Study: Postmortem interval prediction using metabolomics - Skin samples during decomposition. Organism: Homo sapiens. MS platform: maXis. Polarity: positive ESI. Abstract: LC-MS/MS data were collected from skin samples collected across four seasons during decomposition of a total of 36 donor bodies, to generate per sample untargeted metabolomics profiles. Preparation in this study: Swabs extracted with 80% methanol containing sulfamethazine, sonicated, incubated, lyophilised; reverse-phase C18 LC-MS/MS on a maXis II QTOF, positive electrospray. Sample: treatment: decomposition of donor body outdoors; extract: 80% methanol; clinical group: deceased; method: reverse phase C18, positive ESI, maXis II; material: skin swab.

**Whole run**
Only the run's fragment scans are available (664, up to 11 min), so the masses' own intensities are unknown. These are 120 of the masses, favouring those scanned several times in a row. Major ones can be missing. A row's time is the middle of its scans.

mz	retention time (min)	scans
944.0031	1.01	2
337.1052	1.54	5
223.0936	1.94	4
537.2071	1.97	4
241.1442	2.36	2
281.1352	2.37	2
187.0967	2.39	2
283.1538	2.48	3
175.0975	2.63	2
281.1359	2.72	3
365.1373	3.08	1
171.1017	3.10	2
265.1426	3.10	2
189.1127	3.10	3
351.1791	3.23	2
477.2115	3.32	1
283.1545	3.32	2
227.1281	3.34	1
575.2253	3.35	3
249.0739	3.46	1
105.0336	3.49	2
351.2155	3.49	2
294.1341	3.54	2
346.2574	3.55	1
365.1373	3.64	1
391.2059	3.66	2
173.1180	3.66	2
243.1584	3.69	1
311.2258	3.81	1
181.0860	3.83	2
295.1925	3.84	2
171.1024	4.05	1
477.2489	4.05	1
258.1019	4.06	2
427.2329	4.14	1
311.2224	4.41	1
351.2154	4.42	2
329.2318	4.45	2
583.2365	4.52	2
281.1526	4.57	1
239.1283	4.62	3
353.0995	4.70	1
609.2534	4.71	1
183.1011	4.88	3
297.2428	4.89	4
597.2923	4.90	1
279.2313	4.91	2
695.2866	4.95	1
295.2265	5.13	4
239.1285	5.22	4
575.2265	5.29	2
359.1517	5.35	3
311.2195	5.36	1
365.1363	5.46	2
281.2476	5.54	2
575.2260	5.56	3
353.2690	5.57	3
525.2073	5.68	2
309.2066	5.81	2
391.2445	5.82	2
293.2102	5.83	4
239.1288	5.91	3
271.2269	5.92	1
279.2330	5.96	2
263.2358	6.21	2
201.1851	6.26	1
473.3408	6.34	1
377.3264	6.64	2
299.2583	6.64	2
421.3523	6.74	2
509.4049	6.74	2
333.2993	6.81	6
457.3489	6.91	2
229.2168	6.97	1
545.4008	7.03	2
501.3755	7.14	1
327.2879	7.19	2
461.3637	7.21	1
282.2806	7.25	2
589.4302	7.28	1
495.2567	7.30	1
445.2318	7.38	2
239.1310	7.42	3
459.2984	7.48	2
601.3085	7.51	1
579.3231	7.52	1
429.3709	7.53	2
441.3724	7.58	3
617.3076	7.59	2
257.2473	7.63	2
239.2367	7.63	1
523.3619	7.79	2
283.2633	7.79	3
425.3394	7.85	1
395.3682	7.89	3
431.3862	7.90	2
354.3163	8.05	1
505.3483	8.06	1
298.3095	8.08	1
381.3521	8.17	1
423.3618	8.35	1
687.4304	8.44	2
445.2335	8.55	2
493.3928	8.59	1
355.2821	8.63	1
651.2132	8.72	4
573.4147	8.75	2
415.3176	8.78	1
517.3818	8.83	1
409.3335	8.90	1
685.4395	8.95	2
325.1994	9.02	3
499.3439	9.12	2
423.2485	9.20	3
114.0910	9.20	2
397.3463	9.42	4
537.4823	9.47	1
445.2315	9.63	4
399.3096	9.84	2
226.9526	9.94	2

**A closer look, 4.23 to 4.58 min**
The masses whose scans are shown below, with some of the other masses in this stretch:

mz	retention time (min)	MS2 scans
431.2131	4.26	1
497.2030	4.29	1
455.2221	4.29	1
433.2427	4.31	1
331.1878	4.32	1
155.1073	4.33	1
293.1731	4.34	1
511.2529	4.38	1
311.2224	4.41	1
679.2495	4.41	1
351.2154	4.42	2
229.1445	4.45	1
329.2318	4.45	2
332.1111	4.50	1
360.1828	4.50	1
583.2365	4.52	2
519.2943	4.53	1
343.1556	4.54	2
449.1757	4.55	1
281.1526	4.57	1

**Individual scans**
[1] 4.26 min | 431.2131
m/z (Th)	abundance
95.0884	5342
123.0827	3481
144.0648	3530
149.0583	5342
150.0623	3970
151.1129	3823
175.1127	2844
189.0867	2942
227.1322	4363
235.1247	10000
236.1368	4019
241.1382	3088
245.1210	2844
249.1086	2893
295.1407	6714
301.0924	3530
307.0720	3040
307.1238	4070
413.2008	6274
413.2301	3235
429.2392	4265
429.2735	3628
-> Mass differences fit H2O to 413.2008. Ranked ion formulas (unconfirmed): C18H31N4O8+, score 0.14.

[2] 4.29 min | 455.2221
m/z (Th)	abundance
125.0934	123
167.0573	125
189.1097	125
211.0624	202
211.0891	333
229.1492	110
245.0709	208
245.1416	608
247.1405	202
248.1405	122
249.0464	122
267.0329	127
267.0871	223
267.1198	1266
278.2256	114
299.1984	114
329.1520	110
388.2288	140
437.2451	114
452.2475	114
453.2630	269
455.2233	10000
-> The ion is C21H36NaO9+. This ion alone may not settle the call.

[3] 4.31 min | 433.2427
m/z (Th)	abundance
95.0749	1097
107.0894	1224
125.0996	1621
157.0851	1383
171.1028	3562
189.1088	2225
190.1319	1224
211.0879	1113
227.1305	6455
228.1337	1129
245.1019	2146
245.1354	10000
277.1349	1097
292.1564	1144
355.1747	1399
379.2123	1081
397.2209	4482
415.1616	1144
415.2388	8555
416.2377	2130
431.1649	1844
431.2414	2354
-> Mass differences fit 2 H2O to 397.2209, 3 H2O to 379.2123.

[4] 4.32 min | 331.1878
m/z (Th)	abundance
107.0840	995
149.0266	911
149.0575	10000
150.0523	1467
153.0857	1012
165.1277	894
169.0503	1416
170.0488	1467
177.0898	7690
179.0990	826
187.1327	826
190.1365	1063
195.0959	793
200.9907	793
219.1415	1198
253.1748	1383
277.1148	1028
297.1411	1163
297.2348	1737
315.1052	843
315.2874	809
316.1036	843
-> Best ion formula, uncertain: C20H27O4+. A better scan would help confirm this. Much of the strong signal is not assigned to this ion.

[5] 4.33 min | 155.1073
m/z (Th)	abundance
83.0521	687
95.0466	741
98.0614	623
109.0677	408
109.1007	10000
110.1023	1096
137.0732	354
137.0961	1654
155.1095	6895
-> Mass differences fit H2O to 137.0961. Ranked ion formulas (unconfirmed): C9H15O2+, score 0.77. The first would be C9H14O2 as [M+H]+. Under C9H15O2+: fragment formulas: 137.0961 C9H13O+, 109.1007 C8H13+. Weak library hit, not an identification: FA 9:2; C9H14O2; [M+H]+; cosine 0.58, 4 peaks.

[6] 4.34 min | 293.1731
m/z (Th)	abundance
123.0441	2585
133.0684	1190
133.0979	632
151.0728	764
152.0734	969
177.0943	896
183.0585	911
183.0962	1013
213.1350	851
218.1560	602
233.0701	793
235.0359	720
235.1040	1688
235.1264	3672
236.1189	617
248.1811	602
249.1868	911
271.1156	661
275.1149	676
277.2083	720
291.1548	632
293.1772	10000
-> Best ion formula, uncertain: C17H25O4+. A better scan would help confirm this.

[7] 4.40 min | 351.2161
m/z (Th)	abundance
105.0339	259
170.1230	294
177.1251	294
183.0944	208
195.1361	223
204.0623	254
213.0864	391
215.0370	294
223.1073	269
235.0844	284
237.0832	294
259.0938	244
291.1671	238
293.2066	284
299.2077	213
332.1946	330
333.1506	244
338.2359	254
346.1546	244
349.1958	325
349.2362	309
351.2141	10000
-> Best ion formula, uncertain: C20H31O5+. A better scan would help confirm this.

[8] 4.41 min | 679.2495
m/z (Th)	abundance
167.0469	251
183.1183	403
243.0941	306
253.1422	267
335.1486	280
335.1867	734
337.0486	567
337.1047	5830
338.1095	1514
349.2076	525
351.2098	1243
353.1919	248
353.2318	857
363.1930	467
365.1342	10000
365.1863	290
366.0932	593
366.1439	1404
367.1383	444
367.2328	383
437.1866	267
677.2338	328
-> Ranked ion formulas (unconfirmed): C33H44O13P+, score 0.10.

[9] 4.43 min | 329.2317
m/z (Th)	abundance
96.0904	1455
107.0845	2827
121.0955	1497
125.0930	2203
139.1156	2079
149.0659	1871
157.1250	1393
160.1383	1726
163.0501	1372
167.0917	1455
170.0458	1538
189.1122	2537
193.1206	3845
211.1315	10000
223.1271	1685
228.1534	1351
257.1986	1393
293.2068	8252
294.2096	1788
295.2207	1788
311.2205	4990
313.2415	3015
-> Best ion formula, uncertain: C18H33O5+. Much of the strong signal is not assigned to this ion.

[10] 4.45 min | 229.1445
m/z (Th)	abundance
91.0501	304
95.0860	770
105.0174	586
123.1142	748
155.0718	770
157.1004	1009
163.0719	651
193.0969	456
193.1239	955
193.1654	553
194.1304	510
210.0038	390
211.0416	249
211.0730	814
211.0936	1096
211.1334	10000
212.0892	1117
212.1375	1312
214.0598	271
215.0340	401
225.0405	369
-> Likely formula C12H20O4 ([M+H]+, ion C12H21O4+). A better scan would help confirm this.
Peaks:
  m/z 211.1334 C12H19O3+ loss of H2O
  m/z 193.1239 C12H17O2+ loss of 2 H2O
  m/z 157.1004 C12H13+
  m/z 155.0718 C8H11O3+ loss of C4H10O
  m/z 105.0174 C3H5O4+
  m/z 95.0860 C7H11+

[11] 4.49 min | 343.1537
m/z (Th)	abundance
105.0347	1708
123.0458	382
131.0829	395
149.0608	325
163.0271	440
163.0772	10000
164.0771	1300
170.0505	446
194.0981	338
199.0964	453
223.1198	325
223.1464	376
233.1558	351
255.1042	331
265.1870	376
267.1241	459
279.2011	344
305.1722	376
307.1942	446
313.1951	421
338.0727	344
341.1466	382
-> [M+H]+ of C20H22O5; best candidate, uncertain: Di(propylene glycol) dibenzoate, CC(COCC(C)OC(=O)c1ccccc1)OC(=O)c1ccccc1. Likely class: Benzene and substituted derivatives.
Peaks:
  m/z 267.1241 C14H19O5+ loss of C6H4
  m/z 199.0964 C10H15O4+
  m/z 163.0772 C10H11O2+
  m/z 105.0347 C7H5O+
Possible structures for C20H22O5 [M+H]+ (probability):
  Di(propylene glycol) dibenzoate, CC(COCC(C)OC(=O)c1ccccc1)OC(=O)c1ccccc1 56%
  2-(2-benzoyloxypropoxy)propyl benzoate, CC(COC(=O)c1ccccc1)OCC(C)OC(=O)c1ccccc1 11%
  3-(3-benzoyloxypropoxy)propyl benzoate, O=C(OCCCOCCCOC(=O)c1ccccc1)c1ccccc1 10%
  2-(1-benzoyloxypropan-2-yloxy)propyl benzoate, CC(COC(=O)c1ccccc1)OC(C)COC(=O)c1ccccc1 9%
  none of these 14%

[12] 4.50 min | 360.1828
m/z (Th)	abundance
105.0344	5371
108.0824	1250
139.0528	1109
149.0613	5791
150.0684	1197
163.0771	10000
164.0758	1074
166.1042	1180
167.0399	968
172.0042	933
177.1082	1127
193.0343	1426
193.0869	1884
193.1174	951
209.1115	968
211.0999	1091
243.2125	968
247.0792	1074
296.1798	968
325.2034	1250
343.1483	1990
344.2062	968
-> Likely formula C20H25NO5 ([M+H]+, ion C20H26NO5+). A better scan would help confirm this.
Peaks:
  m/z 193.0869 C11H13O3+
  m/z 163.0771 C10H11O2+
  m/z 149.0613 C9H9O2+
  m/z 139.0528 C11H7+
  m/z 108.0824 C7H10N+
  m/z 105.0344 C7H5O+

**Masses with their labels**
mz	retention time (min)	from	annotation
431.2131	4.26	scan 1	unassigned
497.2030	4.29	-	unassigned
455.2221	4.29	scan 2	probably C21H36NaO9+
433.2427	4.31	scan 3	unassigned
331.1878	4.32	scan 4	tentatively C20H27O4+ (the spectrum may be mixed)
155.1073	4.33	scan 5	unassigned
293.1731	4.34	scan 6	tentatively C17H25O4+
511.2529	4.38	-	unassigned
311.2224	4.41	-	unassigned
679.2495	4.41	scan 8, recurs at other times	unassigned (perhaps background, or a peak's tail)
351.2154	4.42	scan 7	tentatively C20H31O5+
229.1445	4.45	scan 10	probably C12H20O4 [M+H]+
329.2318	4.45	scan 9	tentatively C18H33O5+ (the spectrum may be mixed)
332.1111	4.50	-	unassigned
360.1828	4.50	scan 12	probably C20H25NO5 [M+H]+
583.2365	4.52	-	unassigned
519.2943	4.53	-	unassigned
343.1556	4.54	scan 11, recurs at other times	tentatively Di(propylene glycol) dibenzoate, C20H22O5 [M+H]+, usually a lab contaminant (perhaps background, or a peak's tail)
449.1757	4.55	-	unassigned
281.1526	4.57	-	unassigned